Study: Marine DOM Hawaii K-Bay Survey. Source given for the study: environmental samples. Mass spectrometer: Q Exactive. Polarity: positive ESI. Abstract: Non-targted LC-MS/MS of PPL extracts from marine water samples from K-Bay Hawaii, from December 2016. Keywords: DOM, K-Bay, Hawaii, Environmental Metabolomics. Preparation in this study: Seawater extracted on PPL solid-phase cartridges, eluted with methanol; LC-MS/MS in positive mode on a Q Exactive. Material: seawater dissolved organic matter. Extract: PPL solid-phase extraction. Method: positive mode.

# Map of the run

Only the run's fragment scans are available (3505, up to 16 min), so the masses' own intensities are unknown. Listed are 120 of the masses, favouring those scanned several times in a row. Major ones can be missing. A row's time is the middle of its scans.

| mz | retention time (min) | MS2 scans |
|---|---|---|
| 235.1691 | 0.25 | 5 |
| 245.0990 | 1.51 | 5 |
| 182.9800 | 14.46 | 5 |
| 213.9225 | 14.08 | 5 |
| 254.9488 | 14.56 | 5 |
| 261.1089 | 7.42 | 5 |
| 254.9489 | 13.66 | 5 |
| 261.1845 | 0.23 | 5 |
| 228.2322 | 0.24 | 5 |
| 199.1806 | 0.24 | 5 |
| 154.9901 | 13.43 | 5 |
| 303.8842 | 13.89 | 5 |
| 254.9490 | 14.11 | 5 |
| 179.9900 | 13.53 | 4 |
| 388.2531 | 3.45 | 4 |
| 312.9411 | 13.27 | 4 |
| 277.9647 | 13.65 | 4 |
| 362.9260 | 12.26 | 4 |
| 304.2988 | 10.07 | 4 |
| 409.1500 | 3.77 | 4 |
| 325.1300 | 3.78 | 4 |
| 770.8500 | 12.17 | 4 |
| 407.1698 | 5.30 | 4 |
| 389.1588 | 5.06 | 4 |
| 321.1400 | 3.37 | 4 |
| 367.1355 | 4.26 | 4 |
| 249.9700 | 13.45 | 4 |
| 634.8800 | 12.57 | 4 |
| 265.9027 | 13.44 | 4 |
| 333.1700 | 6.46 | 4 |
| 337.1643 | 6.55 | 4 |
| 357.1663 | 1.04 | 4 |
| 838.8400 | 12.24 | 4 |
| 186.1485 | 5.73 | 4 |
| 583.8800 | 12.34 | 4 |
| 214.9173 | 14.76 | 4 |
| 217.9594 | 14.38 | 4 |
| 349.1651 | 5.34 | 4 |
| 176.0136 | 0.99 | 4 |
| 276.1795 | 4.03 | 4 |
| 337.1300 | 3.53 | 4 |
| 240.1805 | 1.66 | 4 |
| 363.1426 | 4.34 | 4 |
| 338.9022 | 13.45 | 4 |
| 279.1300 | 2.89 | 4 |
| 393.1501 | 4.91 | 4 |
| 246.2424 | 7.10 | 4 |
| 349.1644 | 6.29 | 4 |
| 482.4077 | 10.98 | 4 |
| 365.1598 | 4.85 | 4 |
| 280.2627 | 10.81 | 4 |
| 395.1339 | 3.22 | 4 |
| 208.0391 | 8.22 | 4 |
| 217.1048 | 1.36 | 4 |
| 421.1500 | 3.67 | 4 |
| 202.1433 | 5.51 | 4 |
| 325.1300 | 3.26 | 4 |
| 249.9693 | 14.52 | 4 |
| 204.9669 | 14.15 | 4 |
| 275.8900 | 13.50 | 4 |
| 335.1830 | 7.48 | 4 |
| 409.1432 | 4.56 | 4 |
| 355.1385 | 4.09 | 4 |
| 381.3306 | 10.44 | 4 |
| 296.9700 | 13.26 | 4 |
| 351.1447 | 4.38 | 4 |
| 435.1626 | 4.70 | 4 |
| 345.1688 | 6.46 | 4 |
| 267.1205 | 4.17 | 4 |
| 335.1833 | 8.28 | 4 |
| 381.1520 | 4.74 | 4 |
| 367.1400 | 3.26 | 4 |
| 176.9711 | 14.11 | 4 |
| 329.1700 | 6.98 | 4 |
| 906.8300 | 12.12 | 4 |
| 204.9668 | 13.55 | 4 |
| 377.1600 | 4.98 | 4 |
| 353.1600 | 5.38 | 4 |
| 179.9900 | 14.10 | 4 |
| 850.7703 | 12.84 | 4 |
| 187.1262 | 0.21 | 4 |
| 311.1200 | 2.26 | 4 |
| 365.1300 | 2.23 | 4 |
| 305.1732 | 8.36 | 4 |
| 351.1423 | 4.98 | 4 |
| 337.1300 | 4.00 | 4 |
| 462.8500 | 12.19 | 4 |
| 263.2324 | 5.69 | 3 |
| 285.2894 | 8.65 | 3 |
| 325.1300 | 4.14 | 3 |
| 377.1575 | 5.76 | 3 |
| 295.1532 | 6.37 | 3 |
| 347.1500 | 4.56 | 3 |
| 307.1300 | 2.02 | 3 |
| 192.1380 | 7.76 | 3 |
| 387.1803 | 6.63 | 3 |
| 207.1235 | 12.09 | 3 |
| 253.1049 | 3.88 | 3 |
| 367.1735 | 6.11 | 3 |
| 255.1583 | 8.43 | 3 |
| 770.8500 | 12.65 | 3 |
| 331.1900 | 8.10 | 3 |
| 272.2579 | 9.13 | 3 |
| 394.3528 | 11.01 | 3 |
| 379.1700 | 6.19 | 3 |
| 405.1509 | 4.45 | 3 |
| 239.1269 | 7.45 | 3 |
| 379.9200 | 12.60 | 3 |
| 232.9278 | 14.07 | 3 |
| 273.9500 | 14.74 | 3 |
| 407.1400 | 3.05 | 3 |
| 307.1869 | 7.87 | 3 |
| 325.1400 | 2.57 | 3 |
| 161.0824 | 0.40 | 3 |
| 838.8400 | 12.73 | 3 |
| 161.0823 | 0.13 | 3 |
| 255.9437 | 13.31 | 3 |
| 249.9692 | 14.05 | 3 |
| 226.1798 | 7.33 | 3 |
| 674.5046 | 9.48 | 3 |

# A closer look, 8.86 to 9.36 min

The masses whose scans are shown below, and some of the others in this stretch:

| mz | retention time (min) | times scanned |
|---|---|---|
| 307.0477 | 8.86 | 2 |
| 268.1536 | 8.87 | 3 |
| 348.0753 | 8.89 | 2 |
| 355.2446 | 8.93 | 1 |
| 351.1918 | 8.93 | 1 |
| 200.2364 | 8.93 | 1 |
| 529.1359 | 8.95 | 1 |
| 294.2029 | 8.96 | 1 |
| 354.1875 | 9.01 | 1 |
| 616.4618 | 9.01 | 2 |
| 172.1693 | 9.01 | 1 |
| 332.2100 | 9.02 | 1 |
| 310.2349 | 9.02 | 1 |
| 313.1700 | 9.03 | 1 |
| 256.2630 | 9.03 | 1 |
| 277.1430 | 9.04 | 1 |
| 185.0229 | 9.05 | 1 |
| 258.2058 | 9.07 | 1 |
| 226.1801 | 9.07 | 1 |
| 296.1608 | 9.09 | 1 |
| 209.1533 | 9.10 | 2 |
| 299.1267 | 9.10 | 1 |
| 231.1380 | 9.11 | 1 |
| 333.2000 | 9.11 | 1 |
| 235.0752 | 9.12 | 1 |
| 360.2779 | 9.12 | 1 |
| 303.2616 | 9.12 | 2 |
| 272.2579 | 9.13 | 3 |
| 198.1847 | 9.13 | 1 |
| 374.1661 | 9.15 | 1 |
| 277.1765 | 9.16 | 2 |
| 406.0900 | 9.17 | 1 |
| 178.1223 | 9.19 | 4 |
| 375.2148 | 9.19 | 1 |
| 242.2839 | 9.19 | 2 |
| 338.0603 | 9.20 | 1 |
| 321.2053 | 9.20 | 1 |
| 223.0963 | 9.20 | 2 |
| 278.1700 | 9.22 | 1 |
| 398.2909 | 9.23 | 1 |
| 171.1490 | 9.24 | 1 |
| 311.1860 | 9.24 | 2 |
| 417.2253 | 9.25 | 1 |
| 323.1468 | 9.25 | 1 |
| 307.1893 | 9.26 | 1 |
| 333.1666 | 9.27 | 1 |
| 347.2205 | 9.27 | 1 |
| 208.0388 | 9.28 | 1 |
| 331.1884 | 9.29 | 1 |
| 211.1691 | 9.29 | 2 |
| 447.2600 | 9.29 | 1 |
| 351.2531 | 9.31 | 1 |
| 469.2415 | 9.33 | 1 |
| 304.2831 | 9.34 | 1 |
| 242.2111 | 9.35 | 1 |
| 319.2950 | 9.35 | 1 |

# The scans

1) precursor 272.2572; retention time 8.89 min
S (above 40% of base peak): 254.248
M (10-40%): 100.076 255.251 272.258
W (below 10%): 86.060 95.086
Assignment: Ion C16H34NO2+, likely [M+H]+ of C16H33NO2; structure open.
Fragment ions: 86.060: C4H8NO+ (C12H26O lost); 100.076: C5H10NO+ (C11H24O lost); 254.248: C16H32NO+ (H2O lost); 272.258: C16H34NO2+ precursor
Structure candidates for C16H33NO2 [M+H]+, most likely first: CCCCCCCCCCCCN1CCOC(O)C1 (in silico): 11%; not listed: 89%

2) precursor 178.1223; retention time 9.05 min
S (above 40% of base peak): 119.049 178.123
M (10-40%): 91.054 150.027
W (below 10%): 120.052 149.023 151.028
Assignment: Composition C11H16NO+; not identified further.
Fragment ions: 91.054: C7H7+ (C4H9NO lost); 119.049: C8H7O+ (C3H9N lost); 178.123: C11H16NO+ precursor
Structure candidates for C11H16NO [M]+, most likely first: trimethyl(phenacyl)azanium, C[N+](C)(C)CC(=O)c1ccccc1: 51%; not listed: 49%

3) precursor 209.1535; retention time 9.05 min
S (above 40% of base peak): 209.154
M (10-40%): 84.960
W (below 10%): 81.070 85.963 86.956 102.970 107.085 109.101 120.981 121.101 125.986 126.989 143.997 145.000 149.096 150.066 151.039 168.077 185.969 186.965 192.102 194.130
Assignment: Composition C13H21O2+; not identified further. A better scan would help confirm this.

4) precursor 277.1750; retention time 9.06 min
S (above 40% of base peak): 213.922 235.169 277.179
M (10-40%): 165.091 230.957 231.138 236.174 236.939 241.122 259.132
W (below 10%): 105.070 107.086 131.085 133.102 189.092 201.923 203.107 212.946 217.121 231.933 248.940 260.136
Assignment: Small ions: 133.102 C10H13+, 131.085 C10H11+, 107.086 C8H11+, 105.070 C8H9+.

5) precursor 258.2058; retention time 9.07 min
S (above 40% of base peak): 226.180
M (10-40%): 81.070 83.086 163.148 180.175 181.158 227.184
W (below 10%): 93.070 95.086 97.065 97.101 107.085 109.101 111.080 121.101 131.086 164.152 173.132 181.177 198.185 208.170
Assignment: Ion C14H28NO3+, likely [M+H]+ of C14H27NO3; structure open. Likely class: Fatty Acyls.
Fragment ions: 81.070: C6H9+ (C8H19NO3 lost); 83.086: C6H11+ (C8H17NO3 lost); 93.070: C7H9+; 95.086: C7H11+ (C7H17NO3 lost); 97.065: C6H9O+ (C8H19NO2 lost); 97.101: C7H13+ (C7H15NO3 lost); 107.085: C8H11+; 121.101: C9H13+; 163.148: C12H19+; 173.132: C13H17+; 180.175: C12H22N+ (C2H6O3 lost); 181.158: C12H21O+ (C2H7NO2 lost); 198.185: C12H24NO+ (C2H4O2 lost); 208.170: C13H22NO+; 226.180: C13H24NO2+ (CH4O lost)
Structure candidates for C14H27NO3 [M+H]+, most likely first: COC(=O)CCCCCCCCCCCC(N)=O (in silico): 9%; 14-amino-14-oxotetradecanoic acid, NC(=O)CCCCCCCCCCCCC(=O)O (in silico): 3%; not listed: 88%

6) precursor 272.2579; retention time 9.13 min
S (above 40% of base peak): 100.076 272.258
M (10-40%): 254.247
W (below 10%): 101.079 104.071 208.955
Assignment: Ion C16H34NO2+, likely [M+H]+ of C16H33NO2; structure open.
Fragment ions: 100.076: C5H10NO+ (C11H24O lost); 254.247: C16H32NO+ (H2O lost); 272.258: C16H34NO2+ precursor
Structure candidates for C16H33NO2 [M+H]+, most likely first: 4-dodecyl-4-oxidomorpholin-4-ium, CCCCCCCCCCCC[N+]1([O-])CCOCC1: 23%; not listed: 77%

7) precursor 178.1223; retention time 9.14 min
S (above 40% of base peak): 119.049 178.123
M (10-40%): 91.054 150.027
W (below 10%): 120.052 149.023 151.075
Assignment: Composition C11H16NO+; not identified further.
Fragment ions: 91.054: C7H7+ (C4H9NO lost); 119.049: C8H7O+ (C3H9N lost); 178.123: C11H16NO+ precursor
Structure candidates for C11H16NO [M]+, most likely first: trimethyl(phenacyl)azanium, C[N+](C)(C)CC(=O)c1ccccc1: 51%; not listed: 49%

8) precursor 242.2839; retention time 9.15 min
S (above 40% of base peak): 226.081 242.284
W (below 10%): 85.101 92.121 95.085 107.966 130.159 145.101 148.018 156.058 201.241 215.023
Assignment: Composition C16H36N+; not identified further. A better scan would help confirm this. Some main peaks are unassigned, so the spectrum may be mixed.

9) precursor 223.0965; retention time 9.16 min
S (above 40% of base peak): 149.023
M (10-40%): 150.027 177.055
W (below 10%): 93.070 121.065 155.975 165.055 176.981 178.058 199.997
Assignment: Best structure, with high confidence: Diethyl phthalate, CCOC(=O)c1ccccc1C(=O)OCC (C12H14O4, [M+H]+). Likely class: Benzene and substituted derivatives.
Fragment ions: 93.070: C7H9+ (C5H6O4 lost); 149.023: C8H5O3+ (C4H10O lost); 165.055: C9H9O3+ (C3H6O lost); 177.055: C10H9O3+ (C2H6O lost)
Structure candidates for C12H14O4 [M+H]+, most likely first: Diethyl phthalate, CCOC(=O)c1ccccc1C(=O)OCC: 92%; not listed: 8%

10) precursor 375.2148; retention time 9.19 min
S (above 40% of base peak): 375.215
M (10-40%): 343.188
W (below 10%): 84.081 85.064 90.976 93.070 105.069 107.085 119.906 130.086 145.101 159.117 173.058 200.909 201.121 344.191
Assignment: Neutral losses: CH4O to 343.188. Small ions: 159.117 C12H15+, 145.101 C11H13+, 107.085 C8H11+, 105.069 C8H9+, 93.070 C7H9+, 84.081 C5H10N+.

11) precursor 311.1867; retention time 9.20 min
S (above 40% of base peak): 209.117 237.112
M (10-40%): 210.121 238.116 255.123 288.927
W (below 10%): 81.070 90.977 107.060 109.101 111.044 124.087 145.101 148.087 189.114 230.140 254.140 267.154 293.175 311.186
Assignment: Best ion formula, uncertain: C17H27O5+.
Fragment ions: 111.044: C6H7O2+; 209.117: C12H17O3+ (C5H10O2 lost); 237.112: C13H17O4+ (C4H10O lost); 255.123: C13H19O5+ (C4H8 lost); 293.175: C17H25O4+ (H2O lost); 311.186: C17H27O5+ precursor

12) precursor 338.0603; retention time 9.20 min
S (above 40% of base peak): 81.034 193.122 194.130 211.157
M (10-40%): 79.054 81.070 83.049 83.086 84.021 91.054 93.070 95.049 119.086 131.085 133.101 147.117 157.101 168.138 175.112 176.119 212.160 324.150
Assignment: Small ions: 133.101 C10H13+, 131.085 C10H11+, 119.086 C9H11+, 93.070 C7H9+, 91.054 C7H7+, 83.086 C6H11+, 81.070 C6H9+, 79.054 C6H7+. Often a marker: 91.054 (benzyl or tropylium); isomers are possible.

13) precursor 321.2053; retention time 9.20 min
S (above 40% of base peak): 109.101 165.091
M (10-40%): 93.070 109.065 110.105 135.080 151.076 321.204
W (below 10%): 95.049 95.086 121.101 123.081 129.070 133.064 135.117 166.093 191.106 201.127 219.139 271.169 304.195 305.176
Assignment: Ion C19H29O4+, likely [M+H]+ of C19H28O4; structure open.
Fragment ions: 93.070: C7H9+; 95.049: C6H7O+; 95.086: C7H11+; 109.065: C7H9O+; 109.101: C8H13+; 121.101: C9H13+; 123.081: C8H11O+ (C11H18O3 lost); 133.064: C9H9O+ (C10H20O3 lost); 135.080: C9H11O+ (C10H18O3 lost); 135.117: C10H15+ (C9H14O4 lost); 151.076: C9H11O2+ (C10H18O2 lost); 165.091: C10H13O2+ (C9H16O2 lost); 219.139: C14H19O2+ (C5H10O2 lost); 305.176: C18H25O4+ (CH4 lost); 321.204: C19H29O4+ precursor

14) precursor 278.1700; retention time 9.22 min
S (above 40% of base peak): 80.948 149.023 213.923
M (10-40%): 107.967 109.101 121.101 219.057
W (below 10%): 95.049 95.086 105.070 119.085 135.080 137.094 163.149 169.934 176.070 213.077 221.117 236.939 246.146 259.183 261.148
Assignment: Small ions: 121.101 C9H13+, 119.085 C9H11+, 109.101 C8H13+, 105.070 C8H9+, 95.086 C7H11+.

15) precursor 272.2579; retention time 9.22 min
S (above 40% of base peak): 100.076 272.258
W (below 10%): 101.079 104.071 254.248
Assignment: Ion C16H34NO2+, likely [M+H]+ of C16H33NO2; structure open.
Fragment ions: 100.076: C5H10NO+ (C11H24O lost); 104.071: C4H10NO2+ (C12H24 lost); 254.248: C16H32NO+ (H2O lost); 272.258: C16H34NO2+ precursor
Structure candidates for C16H33NO2 [M+H]+, most likely first: 4-dodecyl-4-oxidomorpholin-4-ium, CCCCCCCCCCCC[N+]1([O-])CCOCC1: 23%; not listed: 77%

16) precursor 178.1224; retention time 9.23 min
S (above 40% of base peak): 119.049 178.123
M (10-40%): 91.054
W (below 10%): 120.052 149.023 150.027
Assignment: Composition C11H16NO+; not identified further.
Fragment ions: 91.054: C7H7+ (C4H9NO lost); 119.049: C8H7O+ (C3H9N lost); 178.123: C11H16NO+ precursor
Structure candidates for C11H16NO [M]+, most likely first: trimethyl(phenacyl)azanium, C[N+](C)(C)CC(=O)c1ccccc1: 51%; not listed: 49%

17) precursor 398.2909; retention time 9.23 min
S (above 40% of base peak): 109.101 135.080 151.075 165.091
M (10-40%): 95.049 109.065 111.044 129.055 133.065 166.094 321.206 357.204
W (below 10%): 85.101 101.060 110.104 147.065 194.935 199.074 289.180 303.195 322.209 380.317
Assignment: Best ion formula, uncertain: C22H40NO5+.
Fragment ions: 85.101: C6H13+; 95.049: C6H7O+; 101.060: C5H9O2+; 109.065: C7H9O+; 109.101: C8H13+; 111.044: C6H7O2+; 129.055: C6H9O3+; 133.065: C9H9O+; 135.080: C9H11O+; 147.065: C6H11O4+; 151.075: C9H11O2+; 165.091: C10H13O2+; 303.195: C19H27O3+; 321.206: C19H29O4+

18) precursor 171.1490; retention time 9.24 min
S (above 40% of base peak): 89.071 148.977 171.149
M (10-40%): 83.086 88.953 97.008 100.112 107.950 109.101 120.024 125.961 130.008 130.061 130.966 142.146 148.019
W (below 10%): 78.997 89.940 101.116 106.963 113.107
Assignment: Ion C9H19N2O+, likely [M+H]+ of C9H18N2O; structure open. Some main peaks are unassigned, so the spectrum may be mixed.

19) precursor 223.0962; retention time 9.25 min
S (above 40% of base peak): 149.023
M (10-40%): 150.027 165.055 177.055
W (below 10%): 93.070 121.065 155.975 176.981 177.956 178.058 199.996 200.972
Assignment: Best structure, with high confidence: Diethyl phthalate, CCOC(=O)c1ccccc1C(=O)OCC (C12H14O4, [M+H]+). Likely class: Benzene and substituted derivatives.
Fragment ions: 93.070: C7H9+ (C5H6O4 lost); 121.065: C8H9O+ (C4H6O3 lost); 149.023: C8H5O3+ (C4H10O lost); 165.055: C9H9O3+ (C3H6O lost); 177.055: C10H9O3+ (C2H6O lost)
Structure candidates for C12H14O4 [M+H]+, most likely first: Diethyl phthalate, CCOC(=O)c1ccccc1C(=O)OCC: 92%; not listed: 8%

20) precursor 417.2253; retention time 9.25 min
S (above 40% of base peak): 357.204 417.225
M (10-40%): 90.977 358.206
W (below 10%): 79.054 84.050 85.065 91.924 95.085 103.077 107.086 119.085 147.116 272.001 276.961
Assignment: Ion C22H34NaO6+, likely [M+Na]+ of C22H34O6; structure open. Likely class: Prenol lipids.
Fragment ions: 79.054: C6H7+; 85.065: C5H9O+; 95.085: C7H11+; 107.086: C8H11+; 119.085: C9H11+; 147.116: C11H15+; 357.204: C20H30NaO4+ (C2H4O2 lost); 417.225: C22H34NaO6+ precursor

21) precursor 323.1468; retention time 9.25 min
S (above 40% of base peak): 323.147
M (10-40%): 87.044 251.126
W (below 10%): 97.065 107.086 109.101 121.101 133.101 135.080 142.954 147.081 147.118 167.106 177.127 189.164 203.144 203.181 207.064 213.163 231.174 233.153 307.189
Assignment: Best ion formula, uncertain: C15H24NaO6+. A better scan would help confirm this.
Fragment ions: 87.044: C4H7O2+; 97.065: C6H9O+; 107.086: C8H11+; 109.101: C8H13+; 121.101: C9H13+; 133.101: C10H13+ (C5H11NaO6 lost); 135.080: C9H11O+ (C6H13NaO5 lost); 147.081: C10H11O+; 147.118: C11H15+ (C4H9NaO6 lost); 167.106: C10H15O2+ (C5H9NaO4 lost); 177.127: C12H17O+ (C3H7NaO5 lost); 203.144: C14H19O+; 207.064: C9H12NaO4+ (C6H12O2 lost); 251.126: C12H20NaO4+ (C3H4O2 lost); 323.147: C15H24NaO6+ precursor

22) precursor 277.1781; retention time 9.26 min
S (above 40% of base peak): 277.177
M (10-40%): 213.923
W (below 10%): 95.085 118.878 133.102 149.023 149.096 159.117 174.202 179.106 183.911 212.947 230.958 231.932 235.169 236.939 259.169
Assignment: Neutral losses: H2O to 259.169, C2H2O to 235.169. Small ions: 95.085 C7H11+.

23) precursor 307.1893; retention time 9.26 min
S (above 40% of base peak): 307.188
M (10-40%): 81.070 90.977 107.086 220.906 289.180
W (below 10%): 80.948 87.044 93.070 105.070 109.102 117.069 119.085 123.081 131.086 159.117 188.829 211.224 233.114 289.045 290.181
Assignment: Best ion formula, uncertain: C18H27O4+.
Fragment ions: 81.070: C6H9+; 87.044: C4H7O2+; 93.070: C7H9+; 105.070: C8H9+; 107.086: C8H11+; 109.102: C8H13+ (C10H14O4 lost); 117.069: C9H9+ (C9H18O4 lost); 119.085: C9H11+ (C9H16O4 lost); 123.081: C8H11O+ (C10H16O3 lost); 131.086: C10H11+ (C8H16O4 lost); 159.117: C12H15+ (C6H12O4 lost); 289.180: C18H25O3+ (H2O lost); 307.188: C18H27O4+ precursor

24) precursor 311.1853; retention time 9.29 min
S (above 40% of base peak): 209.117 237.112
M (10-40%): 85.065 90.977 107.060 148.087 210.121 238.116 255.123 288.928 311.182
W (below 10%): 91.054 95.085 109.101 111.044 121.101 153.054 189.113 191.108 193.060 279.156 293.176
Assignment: Ion C17H27O5+, likely [M+H]+ of C17H26O5; structure open. A better scan would help confirm this.
Fragment ions: 85.065: C5H9O+; 91.054: C7H7+; 95.085: C7H11+; 109.101: C8H13+; 111.044: C6H7O2+; 121.101: C9H13+ (C8H14O5 lost); 153.054: C8H9O3+ (C9H18O2 lost); 189.113: C9H17O4+ (C8H10O lost); 191.108: C12H15O2+ (C5H12O3 lost); 209.117: C12H17O3+ (C5H10O2 lost); 237.112: C13H17O4+ (C4H10O lost); 255.123: C13H19O5+ (C4H8 lost); 293.176: C17H25O4+ (H2O lost); 311.182: C17H27O5+ precursor

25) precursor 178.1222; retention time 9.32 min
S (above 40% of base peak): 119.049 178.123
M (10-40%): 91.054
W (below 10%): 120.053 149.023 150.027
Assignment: Composition C11H16NO+; not identified further.
Fragment ions: 91.054: C7H7+ (C4H9NO lost); 119.049: C8H7O+ (C3H9N lost); 178.123: C11H16NO+ precursor
Structure candidates for C11H16NO [M]+, most likely first: trimethyl(phenacyl)azanium, C[N+](C)(C)CC(=O)c1ccccc1: 51%; not listed: 49%

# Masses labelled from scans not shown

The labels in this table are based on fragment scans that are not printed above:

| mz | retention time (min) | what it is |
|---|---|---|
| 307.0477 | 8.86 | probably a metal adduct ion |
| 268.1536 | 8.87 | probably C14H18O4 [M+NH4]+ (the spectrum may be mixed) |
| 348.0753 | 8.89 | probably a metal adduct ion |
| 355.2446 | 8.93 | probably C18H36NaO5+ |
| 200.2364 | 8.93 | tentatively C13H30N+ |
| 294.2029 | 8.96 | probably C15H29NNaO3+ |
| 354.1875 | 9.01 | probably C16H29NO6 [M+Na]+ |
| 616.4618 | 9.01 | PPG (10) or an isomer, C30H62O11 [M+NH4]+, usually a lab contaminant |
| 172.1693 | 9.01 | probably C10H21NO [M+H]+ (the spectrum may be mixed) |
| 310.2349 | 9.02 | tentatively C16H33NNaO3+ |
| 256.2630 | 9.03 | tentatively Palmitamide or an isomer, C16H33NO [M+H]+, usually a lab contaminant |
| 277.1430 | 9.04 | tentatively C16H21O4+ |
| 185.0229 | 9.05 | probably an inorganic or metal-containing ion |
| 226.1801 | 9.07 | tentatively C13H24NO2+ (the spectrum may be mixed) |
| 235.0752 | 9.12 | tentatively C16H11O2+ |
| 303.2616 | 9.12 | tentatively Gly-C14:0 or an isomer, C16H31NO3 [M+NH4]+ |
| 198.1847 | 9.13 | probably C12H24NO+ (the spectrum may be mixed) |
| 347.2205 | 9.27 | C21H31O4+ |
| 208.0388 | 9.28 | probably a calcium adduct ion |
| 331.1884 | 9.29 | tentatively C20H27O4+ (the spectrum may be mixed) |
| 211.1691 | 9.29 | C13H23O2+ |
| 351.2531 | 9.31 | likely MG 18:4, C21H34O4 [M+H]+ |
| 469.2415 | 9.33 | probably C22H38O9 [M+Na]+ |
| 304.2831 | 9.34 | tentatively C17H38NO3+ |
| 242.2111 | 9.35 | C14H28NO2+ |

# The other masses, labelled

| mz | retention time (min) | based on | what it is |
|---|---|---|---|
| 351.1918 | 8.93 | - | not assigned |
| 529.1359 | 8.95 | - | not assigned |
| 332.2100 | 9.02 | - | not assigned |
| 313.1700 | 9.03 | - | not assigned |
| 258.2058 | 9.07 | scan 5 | probably C14H27NO3 [M+H]+ |
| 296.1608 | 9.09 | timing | probably [M+K]+ of the molecule that gives 258.2058 (C14H27NO3) |
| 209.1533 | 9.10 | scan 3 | probably C13H21O2+ |
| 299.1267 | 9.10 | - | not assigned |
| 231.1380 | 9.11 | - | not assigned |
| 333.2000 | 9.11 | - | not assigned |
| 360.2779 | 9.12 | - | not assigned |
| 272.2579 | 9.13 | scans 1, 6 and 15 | probably C16H33NO2 [M+H]+ |
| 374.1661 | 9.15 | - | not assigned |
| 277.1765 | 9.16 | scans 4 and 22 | not assigned |
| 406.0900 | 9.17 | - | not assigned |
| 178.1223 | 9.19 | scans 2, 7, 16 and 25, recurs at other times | C11H16NO+ (perhaps background, or a peak's tail) |
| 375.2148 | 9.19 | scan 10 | not assigned |
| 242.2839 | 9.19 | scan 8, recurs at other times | probably C16H36N+ (the spectrum may be mixed) (perhaps background, or a peak's tail) |
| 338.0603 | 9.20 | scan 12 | not assigned |
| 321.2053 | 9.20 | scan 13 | probably C19H28O4 [M+H]+ |
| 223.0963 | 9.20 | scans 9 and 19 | Diethyl phthalate, C12H14O4 [M+H]+, usually a lab contaminant |
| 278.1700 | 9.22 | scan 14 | not assigned |
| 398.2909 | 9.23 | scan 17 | tentatively C22H40NO5+ |
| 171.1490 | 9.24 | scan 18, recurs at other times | probably C9H18N2O [M+H]+ (the spectrum may be mixed) (perhaps background, or a peak's tail) |
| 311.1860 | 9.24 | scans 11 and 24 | probably C17H26O5 [M+H]+ |
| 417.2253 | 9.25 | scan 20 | probably C22H34O6 [M+Na]+ |
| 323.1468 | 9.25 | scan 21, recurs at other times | tentatively C15H24NaO6+ (perhaps background, or a peak's tail) |
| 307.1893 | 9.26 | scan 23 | tentatively C18H27O4+ |
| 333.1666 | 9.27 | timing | probably [M+Na]+ of the molecule that gives 311.1860 (C17H26O5) |
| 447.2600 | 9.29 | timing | probably [M+H]+ of the molecule that gives 469.2415 (C22H38O9) |
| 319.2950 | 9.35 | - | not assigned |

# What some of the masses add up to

- At 9.07 min, 2 masses probably come from one molecule, C14H27NO3: 258.2058 [M+H]+ and 296.1608 [M+K]+.
- At 9.24 min, 2 masses probably come from one molecule, C17H26O5: 311.1860 [M+H]+ and 333.1666 [M+Na]+.
- At 9.33 min, 2 masses probably come from one molecule, C22H38O9: 469.2415 [M+Na]+ and 447.2600 [M+H]+.